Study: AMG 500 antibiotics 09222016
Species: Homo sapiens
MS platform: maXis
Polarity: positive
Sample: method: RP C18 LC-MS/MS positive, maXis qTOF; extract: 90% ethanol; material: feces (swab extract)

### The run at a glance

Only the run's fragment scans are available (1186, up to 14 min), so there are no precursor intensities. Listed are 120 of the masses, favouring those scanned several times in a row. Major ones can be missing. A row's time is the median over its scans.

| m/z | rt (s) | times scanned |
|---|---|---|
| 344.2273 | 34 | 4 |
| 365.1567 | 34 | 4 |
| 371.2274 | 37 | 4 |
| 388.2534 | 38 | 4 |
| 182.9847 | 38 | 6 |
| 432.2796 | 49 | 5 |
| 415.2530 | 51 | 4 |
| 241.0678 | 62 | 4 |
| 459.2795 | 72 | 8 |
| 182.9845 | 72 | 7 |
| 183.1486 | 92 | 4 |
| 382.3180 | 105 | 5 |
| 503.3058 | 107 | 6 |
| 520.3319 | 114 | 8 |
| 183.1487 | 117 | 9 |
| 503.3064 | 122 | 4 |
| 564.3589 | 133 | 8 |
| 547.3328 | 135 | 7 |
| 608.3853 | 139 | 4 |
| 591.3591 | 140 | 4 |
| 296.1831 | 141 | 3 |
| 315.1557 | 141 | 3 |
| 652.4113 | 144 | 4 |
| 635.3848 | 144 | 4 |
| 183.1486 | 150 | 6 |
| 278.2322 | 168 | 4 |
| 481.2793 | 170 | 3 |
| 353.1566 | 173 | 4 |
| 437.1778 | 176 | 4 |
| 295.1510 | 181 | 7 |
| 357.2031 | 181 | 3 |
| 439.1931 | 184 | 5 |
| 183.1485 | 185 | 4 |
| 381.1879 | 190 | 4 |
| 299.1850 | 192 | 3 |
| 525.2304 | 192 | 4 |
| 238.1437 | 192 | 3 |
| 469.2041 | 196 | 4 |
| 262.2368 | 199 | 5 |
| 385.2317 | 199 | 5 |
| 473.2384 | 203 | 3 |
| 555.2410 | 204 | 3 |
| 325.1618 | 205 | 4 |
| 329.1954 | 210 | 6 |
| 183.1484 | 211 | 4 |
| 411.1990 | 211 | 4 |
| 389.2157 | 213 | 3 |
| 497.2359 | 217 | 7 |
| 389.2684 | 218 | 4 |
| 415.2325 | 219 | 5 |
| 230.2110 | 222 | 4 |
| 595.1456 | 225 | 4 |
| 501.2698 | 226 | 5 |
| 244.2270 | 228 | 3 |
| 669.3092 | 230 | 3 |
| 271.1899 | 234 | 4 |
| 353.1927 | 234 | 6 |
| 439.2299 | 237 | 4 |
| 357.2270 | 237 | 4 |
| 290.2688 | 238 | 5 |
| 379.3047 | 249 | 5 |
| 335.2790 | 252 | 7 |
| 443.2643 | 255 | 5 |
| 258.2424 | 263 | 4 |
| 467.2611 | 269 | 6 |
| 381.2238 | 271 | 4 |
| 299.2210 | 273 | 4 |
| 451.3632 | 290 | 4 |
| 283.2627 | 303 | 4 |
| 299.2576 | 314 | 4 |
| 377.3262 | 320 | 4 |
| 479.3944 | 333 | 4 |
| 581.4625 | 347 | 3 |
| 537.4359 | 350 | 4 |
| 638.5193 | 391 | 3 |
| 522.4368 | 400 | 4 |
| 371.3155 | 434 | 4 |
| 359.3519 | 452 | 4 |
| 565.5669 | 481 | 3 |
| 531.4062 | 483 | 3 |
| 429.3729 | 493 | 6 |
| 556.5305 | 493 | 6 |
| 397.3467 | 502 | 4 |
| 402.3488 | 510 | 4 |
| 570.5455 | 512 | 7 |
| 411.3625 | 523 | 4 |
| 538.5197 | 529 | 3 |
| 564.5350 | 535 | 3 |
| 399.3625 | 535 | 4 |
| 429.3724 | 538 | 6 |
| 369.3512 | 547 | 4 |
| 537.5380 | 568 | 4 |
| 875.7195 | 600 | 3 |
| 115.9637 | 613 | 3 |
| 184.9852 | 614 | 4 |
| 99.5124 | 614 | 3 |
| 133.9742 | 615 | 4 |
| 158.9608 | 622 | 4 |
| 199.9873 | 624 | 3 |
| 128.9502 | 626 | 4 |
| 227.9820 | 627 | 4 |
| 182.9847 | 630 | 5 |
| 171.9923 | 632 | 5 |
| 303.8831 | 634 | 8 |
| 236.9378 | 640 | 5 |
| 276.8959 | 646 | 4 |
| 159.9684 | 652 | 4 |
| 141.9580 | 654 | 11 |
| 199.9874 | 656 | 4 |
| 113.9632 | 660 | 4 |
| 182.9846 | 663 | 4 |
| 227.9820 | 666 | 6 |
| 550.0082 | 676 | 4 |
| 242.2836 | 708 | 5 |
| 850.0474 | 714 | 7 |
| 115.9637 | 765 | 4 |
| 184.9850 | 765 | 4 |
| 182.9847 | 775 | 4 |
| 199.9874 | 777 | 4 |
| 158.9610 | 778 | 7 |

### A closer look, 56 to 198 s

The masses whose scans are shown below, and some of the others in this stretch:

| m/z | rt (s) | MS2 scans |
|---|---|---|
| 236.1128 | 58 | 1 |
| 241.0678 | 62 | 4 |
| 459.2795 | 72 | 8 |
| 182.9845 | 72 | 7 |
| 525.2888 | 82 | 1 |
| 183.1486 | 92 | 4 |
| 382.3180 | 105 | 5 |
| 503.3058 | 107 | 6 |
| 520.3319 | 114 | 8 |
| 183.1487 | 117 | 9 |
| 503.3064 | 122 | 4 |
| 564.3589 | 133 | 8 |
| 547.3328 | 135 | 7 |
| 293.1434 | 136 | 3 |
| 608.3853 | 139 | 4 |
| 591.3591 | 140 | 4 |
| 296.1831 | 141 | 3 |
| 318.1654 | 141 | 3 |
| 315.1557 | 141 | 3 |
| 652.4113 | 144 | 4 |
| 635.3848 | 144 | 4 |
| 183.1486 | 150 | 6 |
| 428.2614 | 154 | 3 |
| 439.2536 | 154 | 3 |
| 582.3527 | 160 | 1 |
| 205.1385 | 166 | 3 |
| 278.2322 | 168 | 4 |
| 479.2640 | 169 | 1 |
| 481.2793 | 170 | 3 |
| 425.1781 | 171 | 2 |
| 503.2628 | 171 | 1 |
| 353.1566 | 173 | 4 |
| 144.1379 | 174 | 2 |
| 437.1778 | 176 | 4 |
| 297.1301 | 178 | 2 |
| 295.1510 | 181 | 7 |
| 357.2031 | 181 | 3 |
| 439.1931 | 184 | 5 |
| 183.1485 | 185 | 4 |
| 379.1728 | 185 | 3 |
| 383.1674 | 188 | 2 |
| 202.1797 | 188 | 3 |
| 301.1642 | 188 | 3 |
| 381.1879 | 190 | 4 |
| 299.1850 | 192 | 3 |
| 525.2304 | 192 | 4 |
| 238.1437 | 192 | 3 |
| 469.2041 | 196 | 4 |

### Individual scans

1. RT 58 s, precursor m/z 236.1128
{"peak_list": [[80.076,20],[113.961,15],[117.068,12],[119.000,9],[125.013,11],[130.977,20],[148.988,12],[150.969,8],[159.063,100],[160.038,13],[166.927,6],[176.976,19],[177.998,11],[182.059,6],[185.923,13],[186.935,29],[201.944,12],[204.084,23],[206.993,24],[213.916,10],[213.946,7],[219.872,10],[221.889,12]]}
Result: Best ion formula, uncertain: C9H18NO6+. This scan alone may not settle the call. Some main peaks are unassigned, so the spectrum may be mixed.

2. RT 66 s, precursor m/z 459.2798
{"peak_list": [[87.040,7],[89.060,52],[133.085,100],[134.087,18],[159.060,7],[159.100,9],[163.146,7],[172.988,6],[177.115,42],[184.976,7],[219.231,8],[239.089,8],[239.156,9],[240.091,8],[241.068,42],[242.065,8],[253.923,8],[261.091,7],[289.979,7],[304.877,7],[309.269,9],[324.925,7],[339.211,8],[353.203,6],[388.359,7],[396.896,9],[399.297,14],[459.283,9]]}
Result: [M+H]+ of C20H42O11, probably decaethylene glycol, OCCOCCOCCOCCOCCOCCOCCOCCOCCOCCO.
Structure candidates for C20H42O11 [M+H]+, most likely first: decaethylene glycol, OCCOCCOCCOCCOCCOCCOCCOCCOCCOCCO: 0.82; other: 0.18
Annotated peaks: 459.283: C20H43O11+ precursor; 133.085: C6H13O3+; 89.060: C4H9O2+

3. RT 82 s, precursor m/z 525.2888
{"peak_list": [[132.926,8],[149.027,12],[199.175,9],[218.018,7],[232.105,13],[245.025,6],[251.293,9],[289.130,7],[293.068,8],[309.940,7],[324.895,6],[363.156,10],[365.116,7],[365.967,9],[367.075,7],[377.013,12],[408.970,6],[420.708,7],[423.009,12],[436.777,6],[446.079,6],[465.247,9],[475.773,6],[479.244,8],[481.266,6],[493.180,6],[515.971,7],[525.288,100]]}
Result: Ion formula C22H46NaO12+; adduct and structure open. Another ion of the same compound would help confirm this.

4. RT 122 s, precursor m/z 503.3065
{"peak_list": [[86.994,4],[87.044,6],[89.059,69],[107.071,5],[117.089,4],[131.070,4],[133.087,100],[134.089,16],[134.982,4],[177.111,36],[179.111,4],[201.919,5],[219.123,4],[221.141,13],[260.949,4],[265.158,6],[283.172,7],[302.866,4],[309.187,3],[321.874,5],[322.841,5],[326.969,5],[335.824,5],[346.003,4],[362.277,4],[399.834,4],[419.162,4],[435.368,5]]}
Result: [M+H]+ of C22H46O12, probably undecaethylene glycol, OCCOCCOCCOCCOCCOCCOCCOCCOCCOCCOCCO. This scan alone may not settle the call.
Structure candidates for C22H46O12 [M+H]+, most likely first: undecaethylene glycol, OCCOCCOCCOCCOCCOCCOCCOCCOCCOCCOCCO: 0.78; other: 0.22
Annotated peaks: 265.158: C19H21O+; 133.087: C6H13O3+; 107.071: C4H11O3+; 89.059: C4H9O2+; 87.044: C4H7O2+

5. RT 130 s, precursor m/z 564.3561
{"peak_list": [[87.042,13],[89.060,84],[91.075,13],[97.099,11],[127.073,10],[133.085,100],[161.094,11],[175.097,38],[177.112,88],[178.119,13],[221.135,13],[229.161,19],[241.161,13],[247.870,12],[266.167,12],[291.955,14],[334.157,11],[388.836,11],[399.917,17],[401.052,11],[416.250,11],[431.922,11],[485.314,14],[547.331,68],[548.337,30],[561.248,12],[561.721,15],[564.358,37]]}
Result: [M+NH4]+ of C24H50O13, probably dodecaethylene glycol, OCCOCCOCCOCCOCCOCCOCCOCCOCCOCCOCCOCCO.
Structure candidates for C24H50O13 [M+NH4]+, most likely first: dodecaethylene glycol, OCCOCCOCCOCCOCCOCCOCCOCCOCCOCCOCCOCCO: 0.81; other: 0.19
Annotated peaks: 564.358: C24H54NO13+ precursor; 547.331: C24H51O13+; 416.250: C17H38NO10+; 266.167: C19H22O+•; 177.112: C8H17O4+; 175.097: C8H15O4+; 133.085: C6H13O3+; 91.075: C4H11O2+; 89.060: C4H9O2+

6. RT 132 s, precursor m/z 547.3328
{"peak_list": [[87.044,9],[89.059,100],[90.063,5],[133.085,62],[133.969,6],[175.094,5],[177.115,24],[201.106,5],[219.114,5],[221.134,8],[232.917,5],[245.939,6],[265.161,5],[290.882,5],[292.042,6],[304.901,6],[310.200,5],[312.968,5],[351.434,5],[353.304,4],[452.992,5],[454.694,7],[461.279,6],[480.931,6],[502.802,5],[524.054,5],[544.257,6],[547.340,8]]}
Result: Comes out with scan 5, and together they fit one molecule, C24H50O13, as [M+NH4]+ there and [M+H]+ here. [M+H]+ of C24H50O13, probably dodecaethylene glycol, OCCOCCOCCOCCOCCOCCOCCOCCOCCOCCOCCOCCO.
Structure candidates for C24H50O13 [M+H]+, most likely first: dodecaethylene glycol, OCCOCCOCCOCCOCCOCCOCCOCCOCCOCCOCCOCCO: 0.83; other: 0.17
Annotated peaks: 353.304: C22H41O3+; 133.085: C6H13O3+; 89.059: C4H9O2+; 87.044: C4H7O2+

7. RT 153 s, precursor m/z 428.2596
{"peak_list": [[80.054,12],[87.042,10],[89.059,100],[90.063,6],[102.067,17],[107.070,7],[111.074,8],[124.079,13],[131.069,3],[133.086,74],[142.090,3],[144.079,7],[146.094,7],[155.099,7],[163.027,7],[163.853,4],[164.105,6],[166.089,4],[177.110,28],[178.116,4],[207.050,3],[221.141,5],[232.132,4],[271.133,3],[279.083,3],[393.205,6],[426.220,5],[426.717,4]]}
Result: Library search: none. No formula scored well. Fragments with one fitting formula: 107.070 C4H11O3+, 89.059 C4H9O2+. Commonly read as 89.059 (polyethylene glycol unit), though other structures fit.

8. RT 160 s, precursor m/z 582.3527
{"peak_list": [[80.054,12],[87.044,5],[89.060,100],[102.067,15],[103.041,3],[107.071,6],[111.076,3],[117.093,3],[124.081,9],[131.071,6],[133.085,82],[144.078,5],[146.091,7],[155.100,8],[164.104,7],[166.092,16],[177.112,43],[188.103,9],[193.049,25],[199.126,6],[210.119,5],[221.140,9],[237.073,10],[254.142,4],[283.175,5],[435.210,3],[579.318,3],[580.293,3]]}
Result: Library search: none. No formula scored well. Fragments with one fitting formula: 131.071 C6H11O3+, 107.071 C4H11O3+, 89.060 C4H9O2+, 87.044 C4H7O2+. Commonly read as 89.060 (polyethylene glycol unit), though other structures fit.

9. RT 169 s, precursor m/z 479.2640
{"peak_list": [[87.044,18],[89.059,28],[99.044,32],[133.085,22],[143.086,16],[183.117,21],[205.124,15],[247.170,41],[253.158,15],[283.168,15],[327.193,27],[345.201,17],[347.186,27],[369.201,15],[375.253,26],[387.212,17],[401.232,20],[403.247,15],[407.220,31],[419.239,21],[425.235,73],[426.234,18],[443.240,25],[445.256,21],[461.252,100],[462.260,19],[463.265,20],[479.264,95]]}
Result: Likely formula C26H38O8 ([M+H]+, ion C26H39O8+).
Structure candidates for C26H38O8 [M+H]+, most likely first: C=C1CC2C(C)(CCC(=O)O)C(C(C)(C)O)CCC2(C)C2C(=O)OC(C)(C(=O)OC)C(=O)C12C: 0.20; other: 0.80
Annotated peaks: 479.264: C26H39O8+ precursor; 462.260: C26H38O7+•; 461.252: C26H37O7+; 443.240: C26H35O6+; 407.220: C26H31O4+; 403.247: C24H35O5+; 401.232: C24H33O5+; 375.253: C23H35O4+; 347.186: C20H27O5+; 327.193: C21H27O3+; 283.168: C19H23O2+; 253.158: C18H21O+; 247.170: C16H23O2+; 183.117: C14H15+; 143.086: C11H11+; 133.085: C6H13O3+; 99.044: C5H7O2+; 89.059: C4H9O2+; 87.044: C4H7O2+

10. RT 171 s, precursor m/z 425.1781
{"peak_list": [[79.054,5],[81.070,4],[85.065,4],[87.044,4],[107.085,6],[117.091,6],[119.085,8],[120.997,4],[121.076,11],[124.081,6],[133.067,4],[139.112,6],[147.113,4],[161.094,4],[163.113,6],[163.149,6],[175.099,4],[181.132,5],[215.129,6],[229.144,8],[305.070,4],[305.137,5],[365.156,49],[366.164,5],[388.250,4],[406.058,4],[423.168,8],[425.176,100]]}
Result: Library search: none. No formula scored well. Mass differences fit C2H4O2 to 365.156. Fragments with one fitting formula: 163.149 C12H19+, 121.076 C7H9N2+, 119.085 C9H11+, 107.085 C8H11+, 87.044 C4H7O2+, 81.070 C6H9+, 79.054 C6H7+.

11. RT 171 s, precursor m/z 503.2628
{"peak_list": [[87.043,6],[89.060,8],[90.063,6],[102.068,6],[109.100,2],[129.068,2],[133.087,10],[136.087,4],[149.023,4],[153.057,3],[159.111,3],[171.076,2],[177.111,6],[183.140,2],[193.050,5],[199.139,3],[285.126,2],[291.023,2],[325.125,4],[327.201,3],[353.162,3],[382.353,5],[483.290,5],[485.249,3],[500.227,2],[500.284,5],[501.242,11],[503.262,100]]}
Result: Best ion formula, uncertain: C26H40NaO8+. Another ion of the same compound would help confirm this.

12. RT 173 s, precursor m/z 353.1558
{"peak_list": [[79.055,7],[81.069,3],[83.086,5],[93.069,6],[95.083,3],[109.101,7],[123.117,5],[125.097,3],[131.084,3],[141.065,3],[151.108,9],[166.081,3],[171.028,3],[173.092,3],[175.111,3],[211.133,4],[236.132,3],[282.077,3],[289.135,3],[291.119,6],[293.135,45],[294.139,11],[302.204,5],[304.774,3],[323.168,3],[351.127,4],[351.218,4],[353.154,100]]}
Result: Best ion formula, uncertain: C16H26NaO7+.
Annotated peaks: 353.154: C16H26NaO7+ precursor; 293.135: C14H22NaO5+; 291.119: C14H20NaO5+; 211.133: C12H19O3+; 175.111: C12H15O+; 173.092: C10H14NaO+; 171.028: C7H7O5+; 151.108: C8H16NaO+; 123.117: C9H15+; 109.101: C8H13+; 93.069: C7H9+; 83.086: C6H11+; 81.069: C6H9+; 79.055: C6H7+

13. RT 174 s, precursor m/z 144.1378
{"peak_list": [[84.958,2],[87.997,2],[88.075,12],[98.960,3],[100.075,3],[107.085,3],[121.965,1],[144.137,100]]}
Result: Likely formula C8H17NO ([M+H]+, ion C8H18NO+).
Annotated peaks: 144.137: C8H18NO+ precursor; 100.075: C5H10NO+; 88.075: C4H10NO+

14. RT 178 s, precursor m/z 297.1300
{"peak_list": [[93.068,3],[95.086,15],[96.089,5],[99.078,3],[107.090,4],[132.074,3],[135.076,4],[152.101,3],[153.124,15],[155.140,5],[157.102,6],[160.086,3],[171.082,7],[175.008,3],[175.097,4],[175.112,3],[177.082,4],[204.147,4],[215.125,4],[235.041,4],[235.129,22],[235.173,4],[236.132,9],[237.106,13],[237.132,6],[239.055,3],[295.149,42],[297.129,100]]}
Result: Ion formula C13H22NaO6+; adduct and structure open. This scan alone may not settle the call.

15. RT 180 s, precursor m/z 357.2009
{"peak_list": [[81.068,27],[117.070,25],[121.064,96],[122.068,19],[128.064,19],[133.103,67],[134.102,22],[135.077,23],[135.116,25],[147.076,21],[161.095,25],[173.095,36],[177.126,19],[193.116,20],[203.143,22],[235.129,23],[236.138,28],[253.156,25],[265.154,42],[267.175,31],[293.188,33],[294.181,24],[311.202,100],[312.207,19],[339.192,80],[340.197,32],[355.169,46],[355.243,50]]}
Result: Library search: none. No formula scored well. Fragments with one fitting formula: 135.116 C10H15+, 117.070 C9H9+.

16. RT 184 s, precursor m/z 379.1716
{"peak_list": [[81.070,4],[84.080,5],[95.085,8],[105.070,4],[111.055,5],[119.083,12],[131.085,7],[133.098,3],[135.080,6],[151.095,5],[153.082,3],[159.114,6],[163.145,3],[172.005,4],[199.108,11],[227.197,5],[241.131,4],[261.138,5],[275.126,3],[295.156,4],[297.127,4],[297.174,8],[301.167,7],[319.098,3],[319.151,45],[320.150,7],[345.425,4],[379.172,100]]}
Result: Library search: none. No formula scored well. Mass differences fit C2H4O2 to 319.151, C6H12O6 to 199.108. Fragments with one fitting formula: 131.085 C10H11+, 111.055 C5H7N2O+, 105.070 C8H9+, 95.085 C7H11+, 84.080 C5H10N+, 81.070 C6H9+.

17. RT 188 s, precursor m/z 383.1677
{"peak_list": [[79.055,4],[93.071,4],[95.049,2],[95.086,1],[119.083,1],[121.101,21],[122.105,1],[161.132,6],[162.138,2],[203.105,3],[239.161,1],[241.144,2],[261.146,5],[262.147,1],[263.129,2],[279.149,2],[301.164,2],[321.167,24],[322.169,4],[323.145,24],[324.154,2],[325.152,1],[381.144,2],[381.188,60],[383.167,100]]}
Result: Likely formula C17H28O8 ([M+Na]+, ion C17H28NaO8+). Class: Carboxylic acids and derivatives.
Structure candidates for C17H28O8 [M+Na]+, most likely first: 4,6,8-triacetyloxynonan-2-yl acetate, CC(=O)OC(C)CC(CC(CC(C)OC(C)=O)OC(C)=O)OC(C)=O: 0.25; [5-acetyloxy-3,3-bis(2-acetyloxyethyl)pentyl] acetate, CC(=O)OCCC(CCOC(C)=O)(CCOC(C)=O)CCOC(C)=O: 0.23; [(2R,3R,4R,5S)-3,4,5-triacetyloxynonan-2-yl] acetate, CCCCC(OC(C)=O)C(OC(C)=O)C(OC(C)=O)C(C)OC(C)=O: 0.08; other: 0.44
Annotated peaks: 383.167: C17H28NaO8+ precursor; 323.145: C15H24NaO6+; 321.167: C16H26NaO5+; 261.146: C14H22NaO3+; 203.105: C11H16NaO2+; 161.132: C12H17+; 121.101: C9H13+; 79.055: C6H7+

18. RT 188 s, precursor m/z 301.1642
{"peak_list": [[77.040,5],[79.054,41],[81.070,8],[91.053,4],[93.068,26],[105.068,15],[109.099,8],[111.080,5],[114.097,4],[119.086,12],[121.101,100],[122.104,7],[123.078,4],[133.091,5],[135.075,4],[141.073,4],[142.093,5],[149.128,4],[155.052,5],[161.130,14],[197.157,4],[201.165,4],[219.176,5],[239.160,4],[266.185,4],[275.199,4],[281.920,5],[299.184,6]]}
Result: Best ion formula, uncertain: C15H25O6+. This scan alone may not settle the call.
Annotated peaks: 121.101: C9H13+; 119.086: C9H11+; 111.080: C7H11O+; 81.070: C6H9+; 79.054: C6H7+

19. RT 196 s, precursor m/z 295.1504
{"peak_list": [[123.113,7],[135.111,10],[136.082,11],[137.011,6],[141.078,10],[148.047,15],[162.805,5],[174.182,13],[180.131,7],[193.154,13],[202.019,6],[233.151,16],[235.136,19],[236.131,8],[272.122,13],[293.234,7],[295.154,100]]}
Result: Ion formula C14H24NaO5+; adduct and structure open. This scan alone may not settle the call.

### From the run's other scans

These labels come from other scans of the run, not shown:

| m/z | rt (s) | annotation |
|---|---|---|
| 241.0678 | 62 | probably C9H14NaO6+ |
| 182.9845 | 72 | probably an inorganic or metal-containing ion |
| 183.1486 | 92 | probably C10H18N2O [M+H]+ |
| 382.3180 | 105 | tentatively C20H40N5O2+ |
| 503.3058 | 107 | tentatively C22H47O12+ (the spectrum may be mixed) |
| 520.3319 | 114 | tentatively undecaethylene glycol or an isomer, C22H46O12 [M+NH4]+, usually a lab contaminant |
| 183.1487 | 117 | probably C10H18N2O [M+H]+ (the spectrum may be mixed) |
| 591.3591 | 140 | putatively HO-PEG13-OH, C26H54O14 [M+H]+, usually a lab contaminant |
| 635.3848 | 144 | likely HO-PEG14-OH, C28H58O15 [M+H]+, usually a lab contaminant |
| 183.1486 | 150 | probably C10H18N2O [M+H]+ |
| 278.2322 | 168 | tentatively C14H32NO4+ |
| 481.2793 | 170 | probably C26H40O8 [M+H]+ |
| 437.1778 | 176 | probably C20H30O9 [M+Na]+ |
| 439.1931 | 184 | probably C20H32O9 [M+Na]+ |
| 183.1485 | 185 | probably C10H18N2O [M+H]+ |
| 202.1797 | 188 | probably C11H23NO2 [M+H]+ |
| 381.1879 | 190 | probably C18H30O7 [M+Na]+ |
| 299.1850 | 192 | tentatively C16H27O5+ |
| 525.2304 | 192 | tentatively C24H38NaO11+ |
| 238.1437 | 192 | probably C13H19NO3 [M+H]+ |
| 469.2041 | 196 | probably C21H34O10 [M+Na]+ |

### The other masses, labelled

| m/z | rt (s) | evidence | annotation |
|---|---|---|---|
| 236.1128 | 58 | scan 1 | tentatively C9H18NO6+ (the spectrum may be mixed) |
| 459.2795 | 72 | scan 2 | likely decaethylene glycol, C20H42O11 [M+H]+, usually a lab contaminant |
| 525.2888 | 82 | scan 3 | probably C22H46NaO12+ |
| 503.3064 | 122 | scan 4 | likely undecaethylene glycol, C22H46O12 [M+H]+, usually a lab contaminant |
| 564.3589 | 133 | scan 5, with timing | probably [M+NH4]+ of the molecule that gives 547.3328 (likely dodecaethylene glycol), usually a lab contaminant |
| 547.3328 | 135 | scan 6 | likely dodecaethylene glycol, C24H50O13 [M+H]+, usually a lab contaminant |
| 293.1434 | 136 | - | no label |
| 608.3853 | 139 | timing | probably [M+NH4]+ of the molecule that gives 591.3591 (putatively HO-PEG13-OH), usually a lab contaminant |
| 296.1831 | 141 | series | probably a PEG-type polymer or detergent, in a series 44.026 Da apart in neutral mass |
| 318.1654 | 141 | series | probably a PEG-type polymer or detergent, in a series 44.026 Da apart in neutral mass |
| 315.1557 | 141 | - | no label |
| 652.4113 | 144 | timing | probably [M+NH4]+ of the molecule that gives 635.3848 (likely HO-PEG14-OH), usually a lab contaminant |
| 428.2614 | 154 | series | probably a PEG-type polymer or detergent, in a series 44.026 Da apart in neutral mass |
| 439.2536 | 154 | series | probably a PEG-type polymer or detergent, in a series 44.026 Da apart in neutral mass |
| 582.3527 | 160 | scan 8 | no label |
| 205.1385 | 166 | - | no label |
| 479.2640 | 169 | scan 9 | probably C26H38O8 [M+H]+ |
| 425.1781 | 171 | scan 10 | no label |
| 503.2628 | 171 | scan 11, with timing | probably [M+Na]+ of the molecule that gives 481.2793 (C26H40O8) |
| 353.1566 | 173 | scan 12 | tentatively C16H26NaO7+ |
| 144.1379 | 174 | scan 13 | probably C8H17NO [M+H]+ |
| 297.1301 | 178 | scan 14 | probably C13H22NaO6+ |
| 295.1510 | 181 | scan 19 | probably C14H24NaO5+ |
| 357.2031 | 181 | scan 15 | no label |
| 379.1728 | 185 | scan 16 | no label |
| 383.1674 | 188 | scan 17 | probably C17H28O8 [M+Na]+ |
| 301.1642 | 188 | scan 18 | tentatively C15H25O6+ |

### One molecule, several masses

- At 135 s, 2 masses probably come from one molecule, likely dodecaethylene glycol (C24H50O13), usually a lab contaminant: 547.3328 [M+H]+ and 564.3589 [M+NH4]+.
- At 140 s, 2 masses probably come from one molecule, putatively HO-PEG13-OH (C26H54O14), usually a lab contaminant: 591.3591 [M+H]+ and 608.3853 [M+NH4]+.
- At 144 s, 2 masses probably come from one molecule, likely HO-PEG14-OH (C28H58O15), usually a lab contaminant: 635.3848 [M+H]+ and 652.4113 [M+NH4]+.
- At 170 s, 2 masses probably come from one molecule, C26H40O8: 481.2793 [M+H]+ and 503.2628 [M+Na]+.